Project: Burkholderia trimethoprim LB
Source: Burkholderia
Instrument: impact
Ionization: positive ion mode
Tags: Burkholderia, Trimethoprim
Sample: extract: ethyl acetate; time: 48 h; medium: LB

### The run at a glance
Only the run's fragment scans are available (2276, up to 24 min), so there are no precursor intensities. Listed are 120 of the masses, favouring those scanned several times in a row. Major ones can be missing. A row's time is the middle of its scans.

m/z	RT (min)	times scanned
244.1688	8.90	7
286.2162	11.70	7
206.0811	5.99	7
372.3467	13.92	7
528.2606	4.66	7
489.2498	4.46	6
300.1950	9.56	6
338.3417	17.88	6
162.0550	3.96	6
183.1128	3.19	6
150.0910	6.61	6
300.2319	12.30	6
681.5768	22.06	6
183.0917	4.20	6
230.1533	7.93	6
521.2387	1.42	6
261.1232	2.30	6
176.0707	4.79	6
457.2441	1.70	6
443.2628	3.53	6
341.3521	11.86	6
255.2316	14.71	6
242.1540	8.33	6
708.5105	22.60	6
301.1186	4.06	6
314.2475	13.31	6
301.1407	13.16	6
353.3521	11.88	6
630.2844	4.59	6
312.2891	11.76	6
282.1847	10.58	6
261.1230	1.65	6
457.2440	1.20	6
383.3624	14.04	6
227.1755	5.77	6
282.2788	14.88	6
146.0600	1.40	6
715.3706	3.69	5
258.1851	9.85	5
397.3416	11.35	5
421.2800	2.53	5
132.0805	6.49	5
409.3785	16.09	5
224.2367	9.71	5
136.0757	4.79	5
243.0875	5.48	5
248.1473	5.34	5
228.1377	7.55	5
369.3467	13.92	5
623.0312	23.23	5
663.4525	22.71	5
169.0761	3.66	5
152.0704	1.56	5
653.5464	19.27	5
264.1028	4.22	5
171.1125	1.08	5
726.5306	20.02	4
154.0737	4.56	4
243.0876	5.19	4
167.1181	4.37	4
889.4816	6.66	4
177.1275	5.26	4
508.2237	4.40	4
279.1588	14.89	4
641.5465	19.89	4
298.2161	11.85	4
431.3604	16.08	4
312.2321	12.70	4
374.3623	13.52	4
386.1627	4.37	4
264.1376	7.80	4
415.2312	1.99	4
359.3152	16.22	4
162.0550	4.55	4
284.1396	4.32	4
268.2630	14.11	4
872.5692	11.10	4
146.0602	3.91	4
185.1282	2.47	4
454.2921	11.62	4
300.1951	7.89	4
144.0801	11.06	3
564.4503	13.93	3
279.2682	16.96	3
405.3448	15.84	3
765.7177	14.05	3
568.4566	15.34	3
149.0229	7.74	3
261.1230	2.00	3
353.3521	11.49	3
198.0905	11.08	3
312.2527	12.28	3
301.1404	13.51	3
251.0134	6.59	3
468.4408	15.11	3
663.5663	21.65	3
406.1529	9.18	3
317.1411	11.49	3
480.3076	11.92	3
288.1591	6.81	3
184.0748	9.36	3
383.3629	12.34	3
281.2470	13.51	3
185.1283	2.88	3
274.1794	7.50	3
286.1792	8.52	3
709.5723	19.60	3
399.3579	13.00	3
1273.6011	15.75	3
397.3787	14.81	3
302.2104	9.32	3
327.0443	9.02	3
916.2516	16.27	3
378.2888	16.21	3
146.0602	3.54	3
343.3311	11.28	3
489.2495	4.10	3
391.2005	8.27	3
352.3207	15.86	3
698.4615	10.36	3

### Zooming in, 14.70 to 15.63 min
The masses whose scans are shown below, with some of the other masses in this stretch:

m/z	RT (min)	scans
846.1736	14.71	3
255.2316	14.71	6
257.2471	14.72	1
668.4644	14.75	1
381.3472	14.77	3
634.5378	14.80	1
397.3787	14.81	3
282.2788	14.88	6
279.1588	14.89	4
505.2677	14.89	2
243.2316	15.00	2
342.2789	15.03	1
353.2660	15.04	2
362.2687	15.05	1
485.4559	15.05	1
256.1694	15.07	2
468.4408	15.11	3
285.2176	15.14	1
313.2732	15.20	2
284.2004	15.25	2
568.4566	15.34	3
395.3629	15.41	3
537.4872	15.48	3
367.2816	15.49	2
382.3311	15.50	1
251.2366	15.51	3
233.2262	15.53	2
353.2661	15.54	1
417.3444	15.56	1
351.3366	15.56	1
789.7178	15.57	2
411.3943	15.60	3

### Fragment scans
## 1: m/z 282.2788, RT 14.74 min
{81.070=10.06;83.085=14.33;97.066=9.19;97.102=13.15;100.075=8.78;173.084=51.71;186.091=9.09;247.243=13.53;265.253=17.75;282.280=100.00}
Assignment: The ion is C18H36NO+.
Peak formulas, by exact mass: m/z 81.070 C6H9+ | m/z 83.085 C6H11+ | m/z 97.066 C6H9O+ | m/z 97.102 C7H13+ | m/z 100.075 C5H10NO+ | m/z 247.243 C18H31+ loss of H2O + NH3 | m/z 265.253 C18H33O+ loss of NH3 | m/z 282.280 precursor

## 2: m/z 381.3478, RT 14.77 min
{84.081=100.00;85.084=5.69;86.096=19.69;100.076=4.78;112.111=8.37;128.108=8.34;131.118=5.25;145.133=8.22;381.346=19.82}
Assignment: The ion is C23H45N2O2+.
Peak formulas, by exact mass: m/z 84.081 C5H10N+ | m/z 86.096 C5H12N+ | m/z 100.076 C5H10NO+ | m/z 112.111 C7H14N+ | m/z 128.108 C7H14NO+ | m/z 131.118 C6H15N2O+ | m/z 145.133 C7H17N2O+ | m/z 381.346 precursor

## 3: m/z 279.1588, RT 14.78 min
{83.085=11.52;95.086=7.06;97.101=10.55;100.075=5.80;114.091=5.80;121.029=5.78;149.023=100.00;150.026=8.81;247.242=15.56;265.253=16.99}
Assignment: Likely formula C16H22O4 ([M+H]+, ion C16H23O4+). Class: Benzene and substituted derivatives.
Candidates for C16H22O4 [M+H]+, with the chance of each: 13% Dibutyl phthalate, CCCCOC(=O)c1ccccc1C(=O)OCCCC | 7% 2-O-butan-2-yl 1-O-butyl benzene-1,2-dicarboxylate, CCCCOC(=O)c1ccccc1C(=O)OC(C)CC | 5% Octyl hydrogen phthalate, CCCCCCCCOC(=O)c1ccccc1C(=O)O | 5% Diisobutyl phthalate, CC(C)COC(=O)c1ccccc1C(=O)OCC(C)C | 4% Butyl isobutyl phthalate, CCCCOC(=O)c1ccccc1C(=O)OCC(C)C | 66% none of these
Peak formulas, by exact mass: m/z 83.085 C6H11+ | m/z 95.086 C7H11+ | m/z 97.101 C7H13+ | m/z 121.029 C7H5O2+ | m/z 149.023 C8H5O3+

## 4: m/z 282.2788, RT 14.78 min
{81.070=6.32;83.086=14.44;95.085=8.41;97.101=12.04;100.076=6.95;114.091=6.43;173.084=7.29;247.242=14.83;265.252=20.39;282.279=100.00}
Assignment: [M+H]+ of FA 18:1 amide, C18H35NO; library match, given at the level the spectrum supports. The chain is known only by its carbons and double bonds. (fatty acid amide).
Peak formulas, by exact mass: m/z 81.070 C6H9+ | m/z 83.086 C6H11+ | m/z 95.085 C7H11+ | m/z 97.101 C7H13+ | m/z 100.076 C5H10NO+ | m/z 114.091 C6H12NO+ | m/z 247.242 C18H31+ loss of H2O + NH3 | m/z 265.252 C18H33O+ loss of NH3 | m/z 282.279 precursor

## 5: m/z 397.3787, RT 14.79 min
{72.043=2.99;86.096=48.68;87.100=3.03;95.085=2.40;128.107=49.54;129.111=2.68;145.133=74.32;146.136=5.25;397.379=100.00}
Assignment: Likely formula C24H48N2O2 ([M+H]+, ion C24H49N2O2+).
Candidates for C24H48N2O2 [M+H]+, with the chance of each: 12% CCCCCCCCCCCCCCCCC(=O)NCCCCCNC(C)=O (in silico) | 88% none of these
Peak formulas, by exact mass: m/z 86.096 C5H12N+ | m/z 128.107 C7H14NO+ | m/z 145.133 C7H17N2O+ | m/z 397.379 precursor

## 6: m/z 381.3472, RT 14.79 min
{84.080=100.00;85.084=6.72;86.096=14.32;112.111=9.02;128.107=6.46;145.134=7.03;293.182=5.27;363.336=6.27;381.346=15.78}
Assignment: The ion is C23H45N2O2+.
Peak formulas, by exact mass: m/z 84.080 C5H10N+ | m/z 86.096 C5H12N+ | m/z 112.111 C7H14N+ | m/z 128.107 C7H14NO+ | m/z 145.134 C7H17N2O+ | m/z 363.336 C23H43N2O+ loss of H2O | m/z 381.346 precursor

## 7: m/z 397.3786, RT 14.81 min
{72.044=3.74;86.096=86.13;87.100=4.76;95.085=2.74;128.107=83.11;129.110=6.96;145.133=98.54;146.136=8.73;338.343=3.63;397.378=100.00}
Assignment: Likely formula C24H48N2O2 ([M+H]+, ion C24H49N2O2+).
Candidates for C24H48N2O2 [M+H]+, with the chance of each: 12% CCCCCCCCCCCCCCCCC(=O)NCCCCCNC(C)=O (in silico) | 88% none of these
Peak formulas, by exact mass: m/z 86.096 C5H12N+ | m/z 128.107 C7H14NO+ | m/z 145.133 C7H17N2O+ | m/z 397.378 precursor

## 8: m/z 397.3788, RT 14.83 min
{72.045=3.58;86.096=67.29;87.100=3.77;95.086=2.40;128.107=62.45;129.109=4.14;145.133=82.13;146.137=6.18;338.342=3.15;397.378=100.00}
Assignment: Likely formula C24H48N2O2 ([M+H]+, ion C24H49N2O2+).
Candidates for C24H48N2O2 [M+H]+, with the chance of each: 12% CCCCCCCCCCCCCCCCC(=O)NCCCCCNC(C)=O (in silico) | 88% none of these
Peak formulas, by exact mass: m/z 72.045 C3H6NO+ | m/z 86.096 C5H12N+ | m/z 128.107 C7H14NO+ | m/z 145.133 C7H17N2O+ | m/z 397.378 precursor

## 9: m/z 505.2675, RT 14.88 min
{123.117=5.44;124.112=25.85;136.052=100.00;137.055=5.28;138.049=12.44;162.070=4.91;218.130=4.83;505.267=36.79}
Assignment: Low-mass fragments fit 124.112 C8H14N+, 123.117 C9H15+.

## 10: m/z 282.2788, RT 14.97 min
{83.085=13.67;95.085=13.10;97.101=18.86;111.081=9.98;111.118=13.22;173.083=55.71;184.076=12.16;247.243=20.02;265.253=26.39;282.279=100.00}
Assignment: The ion is C18H36NO+.
Peak formulas, by exact mass: m/z 83.085 C6H11+ | m/z 95.085 C7H11+ | m/z 97.101 C7H13+ | m/z 111.081 C7H11O+ | m/z 111.118 C8H15+ | m/z 247.243 C18H31+ loss of H2O + NH3 | m/z 265.253 C18H33O+ loss of NH3 | m/z 282.279 precursor

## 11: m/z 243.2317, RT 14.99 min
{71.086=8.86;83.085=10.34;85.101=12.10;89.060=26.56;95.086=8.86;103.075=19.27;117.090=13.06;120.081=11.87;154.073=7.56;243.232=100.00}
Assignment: Low-mass fragments fit 103.075 C5H11O2+, 89.060 C4H9O2+, 85.101 C6H13+, 83.085 C6H11+, 71.086 C5H11+. Commonly read as 89.060 (polyethylene glycol unit), though other structures fit.

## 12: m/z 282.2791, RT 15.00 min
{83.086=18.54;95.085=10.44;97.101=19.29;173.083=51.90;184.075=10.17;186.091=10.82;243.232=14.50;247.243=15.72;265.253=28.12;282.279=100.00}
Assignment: The ion is C18H36NO+.
Peak formulas, by exact mass: m/z 83.086 C6H11+ | m/z 95.085 C7H11+ | m/z 97.101 C7H13+ | m/z 247.243 C18H31+ loss of H2O + NH3 | m/z 265.253 C18H33O+ loss of NH3 | m/z 282.279 precursor

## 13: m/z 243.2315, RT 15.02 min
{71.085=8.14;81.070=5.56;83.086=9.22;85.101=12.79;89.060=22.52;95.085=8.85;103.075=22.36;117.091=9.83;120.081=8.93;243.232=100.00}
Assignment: Low-mass fragments fit 103.075 C5H11O2+, 89.060 C4H9O2+, 85.101 C6H13+, 83.086 C6H11+, 71.085 C5H11+. Commonly read as 89.060 (polyethylene glycol unit), though other structures fit.

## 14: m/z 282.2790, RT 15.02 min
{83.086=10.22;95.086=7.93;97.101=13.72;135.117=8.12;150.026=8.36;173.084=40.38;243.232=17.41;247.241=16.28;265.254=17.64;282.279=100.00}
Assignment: The ion is C18H36NO+.
Peak formulas, by exact mass: m/z 83.086 C6H11+ | m/z 95.086 C7H11+ | m/z 97.101 C7H13+ | m/z 135.117 C10H15+ | m/z 247.241 C18H31+ loss of H2O + NH3 | m/z 282.279 precursor

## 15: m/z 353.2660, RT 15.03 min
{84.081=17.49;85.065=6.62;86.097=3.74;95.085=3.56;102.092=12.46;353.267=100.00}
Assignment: Low-mass fragments fit 102.092 C5H12NO+, 95.085 C7H11+, 86.097 C5H12N+, 85.065 C5H9O+, 84.081 C5H10N+. Commonly read as 86.097 (leucine or isoleucine immonium), 84.081 (lysine or pipecolate immonium), though other structures fit.

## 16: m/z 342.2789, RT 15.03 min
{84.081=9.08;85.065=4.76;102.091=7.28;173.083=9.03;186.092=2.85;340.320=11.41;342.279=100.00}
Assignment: Ion formula probably C23H36NO+.
Peak formulas, by exact mass: m/z 84.081 C5H10N+ | m/z 85.065 C5H9O+ | m/z 102.091 C5H12NO+ | m/z 173.083 C11H11NO+• | m/z 186.092 C12H12NO+ | m/z 342.279 precursor

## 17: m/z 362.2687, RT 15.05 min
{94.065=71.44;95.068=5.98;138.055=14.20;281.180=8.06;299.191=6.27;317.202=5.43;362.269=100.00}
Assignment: Likely formula C22H35NO3 ([M+H]+, ion C22H36NO3+).
Candidates for C22H35NO3 [M+H]+, with the chance of each: 21% 4-(pentadecanoylamino)benzoic acid, CCCCCCCCCCCCCCC(=O)Nc1ccc(C(=O)O)cc1 | 10% nonyl 4-(hexanoylamino)benzoate, CCCCCCCCCOC(=O)c1ccc(NC(=O)CCCCC)cc1 | 5% butyl 4-(undecanoylamino)benzoate, CCCCCCCCCCC(=O)Nc1ccc(C(=O)OCCCC)cc1 | 3% ethyl 4-(tridecanoylamino)benzoate, CCCCCCCCCCCCC(=O)Nc1ccc(C(=O)OCC)cc1 | 3% pentyl 4-(decanoylamino)benzoate, CCCCCCCCCC(=O)Nc1ccc(C(=O)OCCCCC)cc1 | 58% none of these
Peak formulas, by exact mass: m/z 94.065 C6H8N+ | m/z 138.055 C7H8NO2+ | m/z 362.269 precursor

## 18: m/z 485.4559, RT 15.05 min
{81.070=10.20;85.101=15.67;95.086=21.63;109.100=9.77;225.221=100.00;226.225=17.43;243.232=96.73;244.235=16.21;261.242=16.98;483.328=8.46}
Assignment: The ion is C30H61O4+.
Peak formulas, by exact mass: m/z 81.070 C6H9+ | m/z 85.101 C6H13+ | m/z 95.086 C7H11+ | m/z 109.100 C8H13+ | m/z 225.221 C15H29O+ | m/z 243.232 C15H31O2+ | m/z 261.242 C15H33O3+

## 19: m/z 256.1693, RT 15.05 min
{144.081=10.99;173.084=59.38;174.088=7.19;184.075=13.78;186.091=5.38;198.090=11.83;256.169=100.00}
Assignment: 2-(2-Heptenyl)-3-methyl-4-quinolinol, C17H21NO, [M+H]+, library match (level 2). SMILES CCCCC=CCc1[nH]c2ccccc2c(=O)c1C. Compound class: Quinolines and derivatives.
Peak formulas, by exact mass: m/z 144.081 C10H10N+ | m/z 173.084 C11H11NO+• | m/z 184.075 C12H10NO+ loss of C5H12 | m/z 186.091 C12H12NO+ loss of C5H10 | m/z 198.090 C13H12NO+ from *C=CCc1[nH]c2ccccc2c(=O)c1C | m/z 256.169 precursor

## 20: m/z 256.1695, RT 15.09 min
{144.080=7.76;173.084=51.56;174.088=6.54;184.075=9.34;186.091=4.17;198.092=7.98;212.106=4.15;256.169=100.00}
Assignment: The ion is C17H22NO+. Class: Quinolines and derivatives.
Peak formulas, by exact mass: m/z 144.080 C10H10N+ | m/z 173.084 C11H11NO+• | m/z 184.075 C12H10NO+ loss of C5H12 | m/z 186.091 C12H12NO+ loss of C5H10 | m/z 212.106 C14H14NO+ loss of C3H8 | m/z 256.169 precursor

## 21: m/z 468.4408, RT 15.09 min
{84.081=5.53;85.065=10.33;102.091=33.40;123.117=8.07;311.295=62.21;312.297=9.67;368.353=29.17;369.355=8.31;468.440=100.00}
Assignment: [M+H]+ of C29H57NO3; a weak lead is CCCCCCCCCCCCCCCCCC(=O)OCCN1C(C)(C)CC(O)CC1(C)C or something close to it.
Peak formulas, by exact mass: m/z 84.081 C5H10N+ | m/z 85.065 C5H9O+ | m/z 102.091 C5H12NO+ | m/z 123.117 C9H15+ | m/z 311.295 C20H39O2+ | m/z 368.353 C23H46NO2+ | m/z 468.440 precursor

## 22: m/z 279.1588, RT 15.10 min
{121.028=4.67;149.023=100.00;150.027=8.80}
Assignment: [M+H]+ of C16H22O4; a weak lead is Dibutyl phthalate, CCCCOC(=O)c1ccccc1C(=O)OCCCC or something close to it. Class: Benzene and substituted derivatives.
Peak formulas, by exact mass: m/z 121.028 C7H5O2+ | m/z 149.023 C8H5O3+

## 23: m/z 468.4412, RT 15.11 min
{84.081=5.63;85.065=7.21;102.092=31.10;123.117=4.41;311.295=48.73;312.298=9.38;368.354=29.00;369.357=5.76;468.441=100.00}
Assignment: [M+H]+ of C29H57NO3; a weak lead is CCCCCCCCCCCCCCCCCC(=O)OCCN1C(C)(C)CC(O)CC1(C)C or something close to it. Class: Fatty Acyls.
Peak formulas, by exact mass: m/z 84.081 C5H10N+ | m/z 85.065 C5H9O+ | m/z 102.092 C5H12NO+ | m/z 123.117 C9H15+ | m/z 311.295 C20H39O2+ | m/z 368.354 C23H46NO2+ | m/z 468.441 precursor

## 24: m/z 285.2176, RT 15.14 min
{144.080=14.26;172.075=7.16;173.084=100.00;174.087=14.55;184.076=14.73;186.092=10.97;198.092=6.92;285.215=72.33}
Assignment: The ion is C18H30NaO+. Another ion of the same compound would help confirm this.

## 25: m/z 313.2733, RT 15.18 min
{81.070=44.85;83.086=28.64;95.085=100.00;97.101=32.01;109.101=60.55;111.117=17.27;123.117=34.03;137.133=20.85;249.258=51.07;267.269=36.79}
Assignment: The ion is C19H37O3+. Class: Fatty Acyls.
Peak formulas, by exact mass: m/z 81.070 C6H9+ | m/z 83.086 C6H11+ | m/z 95.085 C7H11+ | m/z 97.101 C7H13+ | m/z 109.101 C8H13+ | m/z 111.117 C8H15+ | m/z 123.117 C9H15+ | m/z 137.133 C10H17+ | m/z 249.258 C18H33+ loss of CH2O2 + H2O | m/z 267.269 C18H35O+ loss of CH2O2

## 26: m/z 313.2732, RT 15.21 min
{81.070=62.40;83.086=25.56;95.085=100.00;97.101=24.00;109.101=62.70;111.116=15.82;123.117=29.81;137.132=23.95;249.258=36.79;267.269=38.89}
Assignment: The ion is C19H37O3+. Class: Fatty Acyls.
Peak formulas, by exact mass: m/z 81.070 C6H9+ | m/z 83.086 C6H11+ | m/z 95.085 C7H11+ | m/z 97.101 C7H13+ | m/z 109.101 C8H13+ | m/z 111.116 C8H15+ | m/z 123.117 C9H15+ | m/z 137.132 C10H17+ | m/z 249.258 C18H33+ loss of CH2O2 + H2O | m/z 267.269 C18H35O+ loss of CH2O2

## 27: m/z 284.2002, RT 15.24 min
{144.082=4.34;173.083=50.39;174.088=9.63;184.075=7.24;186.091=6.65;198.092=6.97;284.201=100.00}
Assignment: [M+H]+ of C19H25NO; best candidate, uncertain: 3-methyl-2-[(E)-non-2-enyl]-1H-quinolin-4-one, CCCCCCC=CCc1[nH]c2ccccc2c(=O)c1C.
Candidates for C19H25NO [M+H]+, with the chance of each: 61% 3-methyl-2-[(E)-non-2-enyl]-1H-quinolin-4-one, CCCCCCC=CCc1[nH]c2ccccc2c(=O)c1C | 6% 2-methyl-3-[(Z)-non-2-enyl]-1H-quinolin-4-one, CCCCCCC=CCc1c(C)[nH]c2ccccc2c1=O | 33% none of these
Peak formulas, by exact mass: m/z 144.082 C10H10N+ | m/z 173.083 C11H11NO+• | m/z 184.075 C12H10NO+ | m/z 186.091 C12H12NO+ loss of C7H14 | m/z 198.092 C13H12NO+ loss of C6H14 | m/z 284.201 precursor

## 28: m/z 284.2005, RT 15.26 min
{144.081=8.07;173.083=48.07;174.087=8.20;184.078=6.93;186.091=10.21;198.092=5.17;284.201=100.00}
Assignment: [M+H]+ of C19H25NO; best candidate, uncertain: 3-methyl-2-[(E)-non-2-enyl]-1H-quinolin-4-one, CCCCCCC=CCc1[nH]c2ccccc2c(=O)c1C.
Candidates for C19H25NO [M+H]+, with the chance of each: 61% 3-methyl-2-[(E)-non-2-enyl]-1H-quinolin-4-one, CCCCCCC=CCc1[nH]c2ccccc2c(=O)c1C | 6% 2-methyl-3-[(Z)-non-2-enyl]-1H-quinolin-4-one, CCCCCCC=CCc1c(C)[nH]c2ccccc2c1=O | 33% none of these
Peak formulas, by exact mass: m/z 144.081 C10H10N+ | m/z 173.083 C11H11NO+• | m/z 186.091 C12H12NO+ loss of C7H14 | m/z 198.092 C13H12NO+ loss of C6H14 | m/z 284.201 precursor

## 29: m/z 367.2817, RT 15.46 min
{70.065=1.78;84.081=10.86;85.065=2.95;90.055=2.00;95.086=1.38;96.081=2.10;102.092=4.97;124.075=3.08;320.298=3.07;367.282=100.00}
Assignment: Low-mass fragments fit 102.092 C5H12NO+, 96.081 C6H10N+, 95.086 C7H11+, 90.055 C3H8NO2+, 85.065 C5H9O+, 84.081 C5H10N+, 70.065 C4H8N+. Commonly read as 84.081 (lysine or pipecolate immonium), 70.065 (proline immonium), though other structures fit.

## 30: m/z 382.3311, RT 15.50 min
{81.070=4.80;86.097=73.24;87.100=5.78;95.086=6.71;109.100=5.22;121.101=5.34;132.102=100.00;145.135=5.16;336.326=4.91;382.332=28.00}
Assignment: Likely formula C23H43NO3 ([M+H]+, ion C23H44NO3+). Class: Carboxylic acids and derivatives.
Peak formulas, by exact mass: m/z 81.070 C6H9+ | m/z 86.097 C5H12N+ | m/z 95.086 C7H11+ | m/z 109.100 C8H13+ | m/z 121.101 C9H13+ | m/z 132.102 C6H14NO2+ | m/z 336.326 C22H42NO+ loss of CH2O2 | m/z 382.332 precursor

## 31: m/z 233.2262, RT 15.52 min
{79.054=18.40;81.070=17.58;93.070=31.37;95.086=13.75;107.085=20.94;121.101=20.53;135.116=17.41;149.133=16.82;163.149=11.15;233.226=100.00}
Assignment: The ion is C17H29+.
Peak formulas, by exact mass: m/z 79.054 C6H7+ | m/z 81.070 C6H9+ | m/z 93.070 C7H9+ | m/z 95.086 C7H11+ | m/z 107.085 C8H11+ | m/z 121.101 C9H13+ | m/z 135.116 C10H15+ loss of C7H14 | m/z 149.133 C11H17+ loss of C6H12 | m/z 163.149 C12H19+ loss of C5H10 | m/z 233.226 precursor

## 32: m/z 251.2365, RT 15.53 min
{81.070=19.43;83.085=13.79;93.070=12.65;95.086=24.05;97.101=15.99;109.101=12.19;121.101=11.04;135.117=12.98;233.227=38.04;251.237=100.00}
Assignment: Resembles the [M+H-H2O]+ spectrum of FA 18:1 (m/z 265.2526); the precursor differs by -CH2. (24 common, 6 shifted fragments) That gives C17H31O+.
Peak formulas, by exact mass: m/z 81.070 C6H9+ | m/z 83.085 C6H11+ | m/z 93.070 C7H9+ | m/z 95.086 C7H11+ | m/z 97.101 C7H13+ | m/z 109.101 C8H13+ | m/z 121.101 C9H13+ | m/z 135.117 C10H15+ | m/z 233.227 C17H29+ loss of H2O | m/z 251.237 precursor

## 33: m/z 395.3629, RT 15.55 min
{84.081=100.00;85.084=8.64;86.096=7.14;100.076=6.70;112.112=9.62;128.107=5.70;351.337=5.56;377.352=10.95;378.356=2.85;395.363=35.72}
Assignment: The ion is C24H47N2O2+.
Peak formulas, by exact mass: m/z 84.081 C5H10N+ | m/z 86.096 C5H12N+ | m/z 100.076 C5H10NO+ | m/z 112.112 C7H14N+ | m/z 128.107 C7H14NO+ | m/z 351.337 C22H43N2O+ loss of C2H4O | m/z 377.352 C24H45N2O+ loss of H2O | m/z 395.363 precursor

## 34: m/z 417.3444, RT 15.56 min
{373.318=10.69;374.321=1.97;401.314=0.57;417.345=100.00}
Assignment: Ion formula probably C24H46N2NaO2+.
Peak formulas, by exact mass: m/z 373.318 C22H42N2NaO+ loss of C2H4O | m/z 401.314 C23H42N2NaO2+ loss of CH4 | m/z 417.345 precursor

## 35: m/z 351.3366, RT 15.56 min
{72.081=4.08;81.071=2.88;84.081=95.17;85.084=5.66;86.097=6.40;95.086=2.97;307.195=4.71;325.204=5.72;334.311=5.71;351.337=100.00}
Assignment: Tentatively the lipid FA 18:2 amide of putrescine (C22H42N2O, [M+H]+).
Peak formulas, by exact mass: m/z 72.081 C4H10N+ | m/z 84.081 C5H10N+ | m/z 86.097 C5H12N+ | m/z 334.311 C22H40NO+ loss of NH3 | m/z 351.337 precursor

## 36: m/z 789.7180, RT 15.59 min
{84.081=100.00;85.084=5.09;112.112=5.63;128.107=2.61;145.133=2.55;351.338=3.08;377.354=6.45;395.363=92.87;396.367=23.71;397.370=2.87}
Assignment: Possibly a dimer of the ion at 395.363. Low-mass fragments fit 112.112 C7H14N+, 84.081 C5H10N+. Commonly read as 84.081 (lysine or pipecolate immonium), though other structures fit.

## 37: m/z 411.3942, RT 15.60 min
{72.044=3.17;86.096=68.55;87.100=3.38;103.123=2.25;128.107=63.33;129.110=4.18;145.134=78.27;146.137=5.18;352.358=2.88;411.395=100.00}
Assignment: Likely formula C25H50N2O2 ([M+H]+, ion C25H51N2O2+).
Candidates for C25H50N2O2 [M+H]+, with the chance of each: 21% CCCCCCCCCCCCCCCCCC(=O)NCCCCCNC(C)=O (in silico) | 79% none of these
Peak formulas, by exact mass: m/z 72.044 C3H6NO+ | m/z 86.096 C5H12N+ | m/z 128.107 C7H14NO+ | m/z 145.134 C7H17N2O+ | m/z 411.395 precursor

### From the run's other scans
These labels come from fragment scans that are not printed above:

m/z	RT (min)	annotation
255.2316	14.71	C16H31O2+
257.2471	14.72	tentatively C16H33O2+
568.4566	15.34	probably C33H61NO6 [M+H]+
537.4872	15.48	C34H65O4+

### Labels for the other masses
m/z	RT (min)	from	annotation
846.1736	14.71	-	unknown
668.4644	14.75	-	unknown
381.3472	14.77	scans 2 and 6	C23H45N2O2+
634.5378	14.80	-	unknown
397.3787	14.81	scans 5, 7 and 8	probably C24H48N2O2 [M+H]+
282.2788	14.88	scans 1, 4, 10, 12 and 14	putatively FA 18:1 amide, C18H35NO [M+H]+, usually a lab contaminant
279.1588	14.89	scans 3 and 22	tentatively Dibutyl phthalate or an isomer, C16H22O4 [M+H]+, usually a lab contaminant
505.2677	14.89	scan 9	unknown
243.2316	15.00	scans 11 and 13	unknown
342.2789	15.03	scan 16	tentatively C23H36NO+
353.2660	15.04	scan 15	unknown
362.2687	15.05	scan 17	probably C22H35NO3 [M+H]+
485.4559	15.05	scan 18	C30H61O4+
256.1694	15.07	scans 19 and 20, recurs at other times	putatively 2-(2-Heptenyl)-3-methyl-4-quinolinol, C17H21NO [M+H]+ (perhaps background, or a peak's tail)
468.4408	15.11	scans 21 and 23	tentatively CCCCCCCCCCCCCCCCCC(=O)OCCN1C(C)(C)CC(O)CC1(C)C or an isomer, C29H57NO3 [M+H]+, usually a lab contaminant
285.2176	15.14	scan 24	probably C18H30NaO+
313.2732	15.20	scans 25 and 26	C19H37O3+
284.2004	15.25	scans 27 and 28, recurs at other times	tentatively 3-methyl-2-[(E)-non-2-enyl]-1H-quinolin-4-one, C19H25NO [M+H]+ (perhaps background, or a peak's tail)
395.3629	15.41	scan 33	C24H47N2O2+
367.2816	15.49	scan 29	unknown
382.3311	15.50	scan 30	probably C23H43NO3 [M+H]+
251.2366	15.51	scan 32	C17H31O+
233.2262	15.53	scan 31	C17H29+
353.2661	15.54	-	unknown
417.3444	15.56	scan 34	tentatively C24H46N2NaO2+
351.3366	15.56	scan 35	tentatively FA 18:2 amide of putrescine, C22H42N2O [M+H]+
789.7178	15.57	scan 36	unknown
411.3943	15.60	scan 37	probably C25H50N2O2 [M+H]+